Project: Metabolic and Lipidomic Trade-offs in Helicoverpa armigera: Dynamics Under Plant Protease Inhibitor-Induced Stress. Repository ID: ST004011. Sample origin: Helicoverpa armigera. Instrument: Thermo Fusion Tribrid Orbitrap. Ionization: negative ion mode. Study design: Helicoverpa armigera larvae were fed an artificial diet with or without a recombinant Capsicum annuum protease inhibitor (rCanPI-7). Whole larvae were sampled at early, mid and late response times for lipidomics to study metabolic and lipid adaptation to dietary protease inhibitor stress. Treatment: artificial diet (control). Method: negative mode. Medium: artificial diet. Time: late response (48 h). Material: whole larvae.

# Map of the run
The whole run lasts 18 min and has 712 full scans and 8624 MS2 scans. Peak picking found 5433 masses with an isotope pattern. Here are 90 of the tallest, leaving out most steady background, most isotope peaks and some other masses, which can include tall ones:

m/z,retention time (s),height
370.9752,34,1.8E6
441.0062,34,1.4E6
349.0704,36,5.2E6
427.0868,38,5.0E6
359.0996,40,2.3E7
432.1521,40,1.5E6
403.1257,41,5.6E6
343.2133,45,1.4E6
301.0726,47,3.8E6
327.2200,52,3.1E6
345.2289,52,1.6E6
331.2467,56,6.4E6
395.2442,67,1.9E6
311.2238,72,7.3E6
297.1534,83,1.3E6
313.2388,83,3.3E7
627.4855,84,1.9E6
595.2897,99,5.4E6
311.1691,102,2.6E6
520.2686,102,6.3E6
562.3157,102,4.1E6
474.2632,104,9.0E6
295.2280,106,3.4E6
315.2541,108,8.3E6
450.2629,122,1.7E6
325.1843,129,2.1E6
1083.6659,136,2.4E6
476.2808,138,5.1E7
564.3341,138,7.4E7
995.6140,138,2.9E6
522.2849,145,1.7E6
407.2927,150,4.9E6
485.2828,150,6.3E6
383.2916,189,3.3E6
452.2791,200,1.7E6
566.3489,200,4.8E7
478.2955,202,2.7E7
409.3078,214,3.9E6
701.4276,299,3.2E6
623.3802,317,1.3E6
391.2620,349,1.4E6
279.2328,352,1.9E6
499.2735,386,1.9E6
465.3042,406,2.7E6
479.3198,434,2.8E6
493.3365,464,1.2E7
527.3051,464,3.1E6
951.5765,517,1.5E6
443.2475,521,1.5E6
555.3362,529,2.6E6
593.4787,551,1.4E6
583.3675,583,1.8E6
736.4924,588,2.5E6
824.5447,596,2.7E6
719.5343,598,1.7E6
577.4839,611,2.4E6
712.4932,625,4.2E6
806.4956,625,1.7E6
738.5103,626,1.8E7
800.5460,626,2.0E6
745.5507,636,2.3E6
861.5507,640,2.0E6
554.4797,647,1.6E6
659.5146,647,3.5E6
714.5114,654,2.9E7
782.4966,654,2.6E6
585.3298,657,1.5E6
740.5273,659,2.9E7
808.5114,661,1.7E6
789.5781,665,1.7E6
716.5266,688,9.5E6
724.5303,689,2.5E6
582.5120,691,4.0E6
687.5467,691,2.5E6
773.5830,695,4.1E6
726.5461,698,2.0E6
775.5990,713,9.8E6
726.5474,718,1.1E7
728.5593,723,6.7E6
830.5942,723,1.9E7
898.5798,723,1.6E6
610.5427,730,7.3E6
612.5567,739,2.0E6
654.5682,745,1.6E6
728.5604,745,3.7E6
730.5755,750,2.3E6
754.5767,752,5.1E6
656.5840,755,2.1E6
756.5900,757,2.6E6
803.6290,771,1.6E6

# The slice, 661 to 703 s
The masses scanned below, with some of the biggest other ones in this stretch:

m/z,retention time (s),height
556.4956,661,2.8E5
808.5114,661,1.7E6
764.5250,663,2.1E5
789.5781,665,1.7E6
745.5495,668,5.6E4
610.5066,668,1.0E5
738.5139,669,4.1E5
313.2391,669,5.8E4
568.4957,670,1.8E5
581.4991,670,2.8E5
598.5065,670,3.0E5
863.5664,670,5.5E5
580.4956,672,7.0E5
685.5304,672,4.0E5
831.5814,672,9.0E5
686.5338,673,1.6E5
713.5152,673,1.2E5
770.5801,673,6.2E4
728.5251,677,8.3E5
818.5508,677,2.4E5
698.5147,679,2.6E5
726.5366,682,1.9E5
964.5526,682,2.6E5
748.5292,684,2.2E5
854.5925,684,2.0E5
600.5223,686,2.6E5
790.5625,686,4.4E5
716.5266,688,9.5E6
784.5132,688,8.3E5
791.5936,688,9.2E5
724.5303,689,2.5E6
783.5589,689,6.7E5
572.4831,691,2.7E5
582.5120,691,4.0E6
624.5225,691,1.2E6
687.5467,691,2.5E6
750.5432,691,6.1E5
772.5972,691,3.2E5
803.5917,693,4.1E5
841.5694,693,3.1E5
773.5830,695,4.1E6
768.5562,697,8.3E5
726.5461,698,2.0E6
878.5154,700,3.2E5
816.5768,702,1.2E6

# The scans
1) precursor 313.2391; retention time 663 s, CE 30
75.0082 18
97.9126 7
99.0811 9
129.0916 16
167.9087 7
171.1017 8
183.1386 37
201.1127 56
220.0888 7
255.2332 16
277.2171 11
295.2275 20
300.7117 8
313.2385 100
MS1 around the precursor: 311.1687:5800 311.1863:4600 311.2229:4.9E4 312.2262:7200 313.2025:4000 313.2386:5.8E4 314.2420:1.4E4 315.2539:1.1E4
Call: Probably FA 18:1;O2, C18H34O4, as [M-H]-. Estimated probability 0.78.
Peak formulas, by exact mass:
  m/z 75.0082 C2H3O3-
  m/z 99.0811 C6H11O-
  m/z 129.0916 C7H13O2- (loss of C11H20O2)
  m/z 171.1017 C9H15O3- (loss of C9H18O)
  m/z 183.1386 C11H19O2- (loss of C7H14O2)
  m/z 201.1127 C10H17O4- (loss of C8H16)
  m/z 255.2332 C16H31O2- (loss of C2H2O2)
  m/z 277.2171 C18H29O2- (loss of 2 H2O)
  m/z 295.2275 C18H31O3- (loss of H2O)
  m/z 313.2385 C18H33O4- precursor

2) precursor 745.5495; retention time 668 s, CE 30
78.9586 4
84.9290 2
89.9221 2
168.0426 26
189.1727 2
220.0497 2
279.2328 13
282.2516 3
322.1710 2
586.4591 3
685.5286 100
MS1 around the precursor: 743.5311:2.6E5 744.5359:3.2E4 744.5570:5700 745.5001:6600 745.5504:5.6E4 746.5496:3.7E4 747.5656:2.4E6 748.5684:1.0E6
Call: [M+HCOO]- of SM 34:2;O2, C39H77N2O6P (rule-based lipid annotation).
Peak formulas, by exact mass:
  m/z 78.9586 O3P-
  m/z 168.0426 C4H11NO4P-
  m/z 279.2328 C18H31O2-
  m/z 685.5286 C38H74N2O6P- (loss of C2H4O2)

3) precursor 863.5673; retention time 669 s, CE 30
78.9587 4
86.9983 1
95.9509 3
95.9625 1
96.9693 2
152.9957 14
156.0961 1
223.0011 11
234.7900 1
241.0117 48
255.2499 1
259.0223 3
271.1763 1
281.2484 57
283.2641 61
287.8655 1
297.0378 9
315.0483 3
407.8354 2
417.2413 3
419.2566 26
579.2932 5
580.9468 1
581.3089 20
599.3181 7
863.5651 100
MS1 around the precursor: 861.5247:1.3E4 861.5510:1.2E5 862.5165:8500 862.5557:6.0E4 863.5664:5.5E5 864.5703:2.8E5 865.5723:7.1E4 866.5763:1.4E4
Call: Fragments are those of a phosphatidylinositol. Mass fits PI 18:0_18:1, C45H85O13P, as [M-H]-.
Peak formulas, by exact mass:
  m/z 78.9587 O3P-
  m/z 152.9957 C3H6O5P-
  m/z 223.0011 C6H8O7P-
  m/z 241.0117 C6H10O8P-
  m/z 259.0223 C6H12O9P-
  m/z 281.2484 C18H33O2-
  m/z 283.2641 C18H35O2-
  m/z 297.0378 C9H14O9P-
  m/z 315.0483 C9H16O10P-
  m/z 579.2932 C27H48O11P-
  m/z 581.3089 C27H50O11P-
  m/z 599.3181 C27H52O12P-
  m/z 863.5651 C45H84O13P- precursor

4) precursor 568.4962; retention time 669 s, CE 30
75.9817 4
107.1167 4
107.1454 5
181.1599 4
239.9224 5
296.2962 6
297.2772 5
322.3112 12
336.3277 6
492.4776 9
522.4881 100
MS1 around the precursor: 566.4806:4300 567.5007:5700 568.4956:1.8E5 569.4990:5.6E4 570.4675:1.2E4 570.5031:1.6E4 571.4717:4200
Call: Ion formula C34H66NO5-; adduct and structure open. Estimated probability 1.00.
Peak formulas, by exact mass:
  m/z 181.1599 C12H21O-
  m/z 296.2962 C19H38NO-
  m/z 322.3112 C21H40NO-
  m/z 336.3277 C22H42NO-
  m/z 492.4776 C32H62NO2- (loss of C2H4O3)
  m/z 522.4881 C33H64NO3- (loss of CH2O2)

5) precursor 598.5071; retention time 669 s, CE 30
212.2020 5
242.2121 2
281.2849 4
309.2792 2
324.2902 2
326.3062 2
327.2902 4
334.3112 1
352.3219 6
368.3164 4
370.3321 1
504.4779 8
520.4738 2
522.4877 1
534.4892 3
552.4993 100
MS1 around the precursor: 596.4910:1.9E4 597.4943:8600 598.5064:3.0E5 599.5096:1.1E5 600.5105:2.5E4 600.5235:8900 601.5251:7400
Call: Ion formula C35H68NO6-; adduct and structure open. Estimated probability 0.98.
Peak formulas, by exact mass:
  m/z 212.2020 C13H26NO-
  m/z 352.3219 C22H42NO2-
  m/z 504.4779 C33H62NO2- (loss of C2H6O4)
  m/z 552.4993 C34H66NO4- (loss of CH2O2)

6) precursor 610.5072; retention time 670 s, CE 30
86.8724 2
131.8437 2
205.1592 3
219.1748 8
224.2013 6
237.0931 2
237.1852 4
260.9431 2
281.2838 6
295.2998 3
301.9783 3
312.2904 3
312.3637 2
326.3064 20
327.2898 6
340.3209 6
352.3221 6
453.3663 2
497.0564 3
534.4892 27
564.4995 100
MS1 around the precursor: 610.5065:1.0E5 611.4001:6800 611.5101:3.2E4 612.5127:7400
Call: Ion formula C36H68NO6-; adduct and structure open. Estimated probability 0.91.
Peak formulas, by exact mass:
  m/z 219.1748 C15H23O-
  m/z 224.2013 C14H26NO-
  m/z 237.1852 C15H25O2-
  m/z 281.2838 C19H37O-
  m/z 326.3064 C20H40NO2-
  m/z 327.2898 C20H39O3-
  m/z 340.3209 C21H42NO2-
  m/z 352.3221 C22H42NO2-
  m/z 534.4892 C34H64NO3- (loss of C2H4O3)
  m/z 564.4995 C35H66NO4- (loss of CH2O2)

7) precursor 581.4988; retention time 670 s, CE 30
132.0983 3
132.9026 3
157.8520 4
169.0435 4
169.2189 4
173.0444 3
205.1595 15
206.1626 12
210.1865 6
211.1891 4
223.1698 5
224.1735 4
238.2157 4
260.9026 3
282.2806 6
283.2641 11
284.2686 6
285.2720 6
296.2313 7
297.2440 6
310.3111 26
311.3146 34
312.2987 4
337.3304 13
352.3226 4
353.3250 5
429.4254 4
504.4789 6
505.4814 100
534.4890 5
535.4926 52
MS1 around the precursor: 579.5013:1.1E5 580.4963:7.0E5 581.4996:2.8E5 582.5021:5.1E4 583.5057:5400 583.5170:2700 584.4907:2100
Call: Best ion formula, uncertain: C35H66NO5-. What was isolated is the M+1 isotope of that ion.

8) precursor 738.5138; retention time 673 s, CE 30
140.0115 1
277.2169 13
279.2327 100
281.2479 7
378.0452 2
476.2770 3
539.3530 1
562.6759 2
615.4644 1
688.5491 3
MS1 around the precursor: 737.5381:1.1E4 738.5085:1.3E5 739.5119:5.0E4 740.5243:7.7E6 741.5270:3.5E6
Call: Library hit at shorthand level: PE 18:2_18:2 | C41H74NO8P | [M-H]-. Double-bond positions are not determined.
Peak formulas, by exact mass:
  m/z 140.0115 C2H7NO4P-
  m/z 277.2169 C18H29O2-
  m/z 279.2327 C18H31O2-
  m/z 281.2479 C18H33O2-
  m/z 476.2770 C23H43NO7P-

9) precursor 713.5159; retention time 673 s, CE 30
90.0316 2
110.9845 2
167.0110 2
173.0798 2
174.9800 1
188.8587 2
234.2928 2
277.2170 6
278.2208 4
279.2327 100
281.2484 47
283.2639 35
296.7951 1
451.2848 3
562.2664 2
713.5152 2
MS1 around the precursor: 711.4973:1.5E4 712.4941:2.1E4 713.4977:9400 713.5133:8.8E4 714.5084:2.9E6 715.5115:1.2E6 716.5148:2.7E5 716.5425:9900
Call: [M-H]- of C40H75O8P; a weak lead is CCCCCC=CCC=CCCCCCCCC(=O)OC(COC(=O)CCCCCCCCCCCCCCCCC)COP(=O)(O)OC or something close to it. Estimated probability 0.57.
Peak formulas, by exact mass:
  m/z 277.2170 C18H29O2-
  m/z 279.2327 C18H31O2-
  m/z 281.2484 C18H33O2-
  m/z 283.2639 C18H35O2-
  m/z 713.5152 C40H74O8P- precursor

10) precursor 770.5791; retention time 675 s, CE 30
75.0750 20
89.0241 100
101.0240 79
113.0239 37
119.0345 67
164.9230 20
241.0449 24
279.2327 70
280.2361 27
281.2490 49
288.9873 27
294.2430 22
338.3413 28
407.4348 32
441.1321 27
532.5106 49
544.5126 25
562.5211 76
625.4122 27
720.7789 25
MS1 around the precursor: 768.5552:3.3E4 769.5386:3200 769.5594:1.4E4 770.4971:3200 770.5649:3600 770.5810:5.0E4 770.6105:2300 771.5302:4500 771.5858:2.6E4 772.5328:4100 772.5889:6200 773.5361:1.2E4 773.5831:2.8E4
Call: Tentatively the lipid HexCer 36:2;O2 (C42H79NO8, [M+HCOO]-). Estimated probability 0.64.
Peak formulas, by exact mass:
  m/z 89.0241 C3H5O3-
  m/z 101.0240 C4H5O3-
  m/z 113.0239 C5H5O3-
  m/z 119.0345 C4H7O4-
  m/z 279.2327 C18H31O2-
  m/z 281.2490 C18H33O2-
  m/z 294.2430 C18H32NO2-
  m/z 338.3413 C22H44NO-
  m/z 532.5106 C35H66NO2-
  m/z 544.5126 C36H66NO2-
  m/z 562.5211 C36H68NO3-

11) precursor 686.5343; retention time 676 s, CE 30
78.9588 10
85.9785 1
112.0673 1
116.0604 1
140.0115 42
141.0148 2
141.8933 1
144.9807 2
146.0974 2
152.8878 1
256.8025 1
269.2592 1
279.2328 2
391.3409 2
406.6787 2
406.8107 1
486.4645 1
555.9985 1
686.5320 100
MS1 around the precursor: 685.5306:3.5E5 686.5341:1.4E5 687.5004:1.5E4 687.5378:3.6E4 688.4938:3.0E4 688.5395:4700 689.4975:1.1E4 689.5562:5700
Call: Probably PE-Cer 36:2;O2, C38H75N2O6P, as [M-H]-. What was isolated is the M+1 isotope of that ion. Estimated probability 0.74.

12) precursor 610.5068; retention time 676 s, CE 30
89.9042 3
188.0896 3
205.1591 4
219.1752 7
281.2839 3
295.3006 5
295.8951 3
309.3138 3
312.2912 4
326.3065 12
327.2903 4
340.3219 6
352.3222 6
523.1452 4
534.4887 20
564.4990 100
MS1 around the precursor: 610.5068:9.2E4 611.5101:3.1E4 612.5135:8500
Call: Ion formula C36H68NO6-; adduct and structure open. Estimated probability 0.91.
Peak formulas, by exact mass:
  m/z 219.1752 C15H23O-
  m/z 295.3006 C20H39O-
  m/z 326.3065 C20H40NO2-
  m/z 327.2903 C20H39O3-
  m/z 340.3219 C21H42NO2-
  m/z 352.3222 C22H42NO2-
  m/z 534.4887 C34H64NO3- (loss of C2H4O3)
  m/z 564.4990 C35H66NO4- (loss of CH2O2)

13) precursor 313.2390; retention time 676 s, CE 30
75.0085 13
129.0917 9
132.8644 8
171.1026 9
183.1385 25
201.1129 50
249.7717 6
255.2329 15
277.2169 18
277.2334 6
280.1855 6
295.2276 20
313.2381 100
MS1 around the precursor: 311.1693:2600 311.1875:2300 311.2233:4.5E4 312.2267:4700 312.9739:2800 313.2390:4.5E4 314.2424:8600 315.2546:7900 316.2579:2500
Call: Ion formula C18H33O4-; adduct and structure open. Possibly formed in the source. Estimated probability 1.00.
Peak formulas, by exact mass:
  m/z 75.0085 C2H3O3-
  m/z 129.0917 C7H13O2- (loss of C11H20O2)
  m/z 171.1026 C9H15O3- (loss of C9H18O)
  m/z 183.1385 C11H19O2- (loss of C7H14O2)
  m/z 201.1129 C10H17O4- (loss of C8H16)
  m/z 255.2329 C16H31O2- (loss of C2H2O2)
  m/z 277.2169 C18H29O2- (loss of 2 H2O)
  m/z 295.2276 C18H31O3- (loss of H2O)
  m/z 313.2381 C18H33O4- precursor

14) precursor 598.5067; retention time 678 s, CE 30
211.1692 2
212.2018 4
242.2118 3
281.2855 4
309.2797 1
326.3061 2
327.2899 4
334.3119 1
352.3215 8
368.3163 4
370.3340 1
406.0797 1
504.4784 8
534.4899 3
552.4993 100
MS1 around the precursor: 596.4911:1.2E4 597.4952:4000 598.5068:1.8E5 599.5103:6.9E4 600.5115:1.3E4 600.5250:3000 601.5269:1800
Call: Ion formula C35H68NO6-; adduct and structure open. Estimated probability 0.98.
Peak formulas, by exact mass:
  m/z 212.2018 C13H26NO-
  m/z 281.2855 C19H37O-
  m/z 327.2899 C20H39O3-
  m/z 352.3215 C22H42NO2-
  m/z 368.3163 C22H42NO3-
  m/z 504.4784 C33H62NO2- (loss of C2H6O4)
  m/z 552.4993 C34H66NO4- (loss of CH2O2)

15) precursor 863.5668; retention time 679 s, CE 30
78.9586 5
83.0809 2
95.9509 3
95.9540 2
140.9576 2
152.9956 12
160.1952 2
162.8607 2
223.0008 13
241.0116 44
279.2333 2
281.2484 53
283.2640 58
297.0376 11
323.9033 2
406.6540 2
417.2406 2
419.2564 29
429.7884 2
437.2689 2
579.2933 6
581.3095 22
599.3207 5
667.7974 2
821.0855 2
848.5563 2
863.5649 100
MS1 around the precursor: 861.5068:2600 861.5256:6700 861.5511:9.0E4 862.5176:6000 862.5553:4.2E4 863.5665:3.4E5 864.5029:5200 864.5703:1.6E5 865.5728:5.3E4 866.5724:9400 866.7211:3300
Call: PI 18:0_18:1, C45H85O13P, [M-H]-; phosphatidylinositol by its class-specific fragments.
Peak formulas, by exact mass:
  m/z 78.9586 O3P-
  m/z 152.9956 C3H6O5P-
  m/z 223.0008 C6H8O7P-
  m/z 241.0116 C6H10O8P-
  m/z 281.2484 C18H33O2-
  m/z 283.2640 C18H35O2-
  m/z 297.0376 C9H14O9P-
  m/z 579.2933 C27H48O11P-
  m/z 581.3095 C27H50O11P-
  m/z 599.3207 C27H52O12P-
  m/z 863.5649 C45H84O13P- precursor

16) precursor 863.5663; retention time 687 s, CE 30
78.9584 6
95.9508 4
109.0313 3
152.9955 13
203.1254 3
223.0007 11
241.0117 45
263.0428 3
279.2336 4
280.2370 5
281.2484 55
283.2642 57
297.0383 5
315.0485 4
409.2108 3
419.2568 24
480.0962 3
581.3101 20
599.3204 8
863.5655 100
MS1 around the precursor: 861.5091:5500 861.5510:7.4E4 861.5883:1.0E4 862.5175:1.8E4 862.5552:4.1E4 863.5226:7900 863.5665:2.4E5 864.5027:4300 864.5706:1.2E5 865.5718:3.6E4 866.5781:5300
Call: phosphatidylinositol; PI 18:0_18:1; C45H85O13P; [M-H]-. Double-bond positions are not determined.
Peak formulas, by exact mass:
  m/z 78.9584 O3P-
  m/z 152.9955 C3H6O5P-
  m/z 223.0007 C6H8O7P-
  m/z 241.0117 C6H10O8P-
  m/z 279.2336 C18H31O2-
  m/z 281.2484 C18H33O2-
  m/z 283.2642 C18H35O2-
  m/z 315.0485 C9H16O10P-
  m/z 581.3101 C27H50O11P-
  m/z 599.3204 C27H52O12P-
  m/z 863.5655 C45H84O13P- precursor

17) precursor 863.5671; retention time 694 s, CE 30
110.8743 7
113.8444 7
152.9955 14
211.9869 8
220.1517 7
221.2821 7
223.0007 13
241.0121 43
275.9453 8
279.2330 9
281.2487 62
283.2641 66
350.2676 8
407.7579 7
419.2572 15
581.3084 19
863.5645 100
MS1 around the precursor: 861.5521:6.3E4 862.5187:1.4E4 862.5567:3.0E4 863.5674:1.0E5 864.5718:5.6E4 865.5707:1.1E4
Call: The fragments point to phosphatidylinositol: PI 18:0_18:1, C45H85O13P, [M-H]-. Chain lengths come from the fragments; sn-positions and double-bond positions are open.
Peak formulas, by exact mass:
  m/z 152.9955 C3H6O5P-
  m/z 211.9869 C8H5O5P-•
  m/z 223.0007 C6H8O7P-
  m/z 241.0121 C6H10O8P-
  m/z 279.2330 C18H31O2-
  m/z 281.2487 C18H33O2-
  m/z 283.2641 C18H35O2-
  m/z 581.3084 C27H50O11P-
  m/z 863.5645 C45H84O13P- precursor

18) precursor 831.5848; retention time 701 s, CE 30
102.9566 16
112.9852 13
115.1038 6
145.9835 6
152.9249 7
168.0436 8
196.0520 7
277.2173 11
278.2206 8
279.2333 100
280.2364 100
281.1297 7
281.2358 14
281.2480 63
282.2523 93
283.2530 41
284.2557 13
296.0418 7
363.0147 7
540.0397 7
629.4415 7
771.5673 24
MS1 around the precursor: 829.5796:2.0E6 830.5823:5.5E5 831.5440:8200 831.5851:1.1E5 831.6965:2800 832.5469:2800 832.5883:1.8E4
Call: Best ion formula, uncertain: C42H85N2NaO10P-. Another ion of the same compound would help confirm this. Estimated probability 0.59.
Peak formulas, by exact mass:
  m/z 102.9566 HNaO3P-
  m/z 112.9852 C2H2NaO4-
  m/z 277.2173 C18H29O2-
  m/z 279.2333 C18H31O2-
  m/z 281.2480 C18H33O2-

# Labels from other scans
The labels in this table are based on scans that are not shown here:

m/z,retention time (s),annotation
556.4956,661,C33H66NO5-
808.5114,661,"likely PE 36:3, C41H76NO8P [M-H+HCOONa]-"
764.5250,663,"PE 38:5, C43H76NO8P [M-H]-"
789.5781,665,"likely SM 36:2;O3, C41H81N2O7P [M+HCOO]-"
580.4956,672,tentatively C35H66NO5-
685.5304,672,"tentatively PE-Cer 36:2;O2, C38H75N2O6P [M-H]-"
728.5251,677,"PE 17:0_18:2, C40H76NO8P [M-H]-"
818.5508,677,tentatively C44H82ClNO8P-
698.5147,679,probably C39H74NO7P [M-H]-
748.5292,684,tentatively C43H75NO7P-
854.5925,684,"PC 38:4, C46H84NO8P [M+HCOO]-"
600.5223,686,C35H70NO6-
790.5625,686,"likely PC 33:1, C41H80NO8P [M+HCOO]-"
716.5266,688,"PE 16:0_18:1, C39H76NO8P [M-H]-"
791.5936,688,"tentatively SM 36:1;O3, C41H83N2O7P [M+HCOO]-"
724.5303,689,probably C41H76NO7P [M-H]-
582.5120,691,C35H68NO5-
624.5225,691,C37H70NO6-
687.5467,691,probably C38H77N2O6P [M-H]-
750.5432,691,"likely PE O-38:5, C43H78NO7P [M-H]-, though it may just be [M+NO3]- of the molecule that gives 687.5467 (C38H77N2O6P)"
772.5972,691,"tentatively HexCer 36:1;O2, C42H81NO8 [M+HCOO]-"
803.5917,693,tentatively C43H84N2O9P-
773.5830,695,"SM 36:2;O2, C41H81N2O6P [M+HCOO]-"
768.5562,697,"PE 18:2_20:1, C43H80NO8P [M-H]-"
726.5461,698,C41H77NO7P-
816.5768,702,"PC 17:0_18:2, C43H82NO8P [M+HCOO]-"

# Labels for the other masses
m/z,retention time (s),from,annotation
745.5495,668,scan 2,"SM 34:2;O2, C39H77N2O6P [M+HCOO]-"
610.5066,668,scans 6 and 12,C36H68NO6-
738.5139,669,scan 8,"putatively PE 18:2_18:2, C41H74NO8P [M-H]-"
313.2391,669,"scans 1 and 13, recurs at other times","likely FA 18:1;O2, C18H34O4 [M-H]- (perhaps background, or a peak's tail)"
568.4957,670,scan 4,C34H66NO5-
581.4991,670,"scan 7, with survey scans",probably an isotope peak of 580.4956
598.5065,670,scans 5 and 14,C35H68NO6-
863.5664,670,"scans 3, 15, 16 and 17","PI 18:0_18:1, C45H85O13P [M-H]-"
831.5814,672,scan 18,tentatively C42H85N2NaO10P-
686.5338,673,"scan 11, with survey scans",probably an isotope peak of 685.5304
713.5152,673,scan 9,"tentatively CCCCCC=CCC=CCCCCCCCC(=O)OC(COC(=O)CCCCCCCCCCCCCCCCC)COP(=O)(O)OC or an isomer, C40H75O8P [M-H]-"
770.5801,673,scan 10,"tentatively HexCer 36:2;O2, C42H79NO8 [M+HCOO]-"
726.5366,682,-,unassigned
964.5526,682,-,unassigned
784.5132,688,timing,probably [M-H+HCOONa]- of the molecule that gives 716.5266 (PE 16:0_18:1)
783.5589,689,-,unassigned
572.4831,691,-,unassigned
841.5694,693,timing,probably [M+HCOO+HCOONa]- of the molecule that gives 773.5830 (SM 36:2;O2)
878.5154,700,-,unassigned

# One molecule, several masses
- At 688 s, 2 masses probably come from one molecule, PE 16:0_18:1 (C39H76NO8P): 716.5266 [M-H]- and 784.5132 [M-H+HCOONa]-.
- At 695 s, 2 masses probably come from one molecule, SM 36:2;O2 (C41H81N2O6P): 773.5830 [M+HCOO]- and 841.5694 [M+HCOO+HCOONa]-.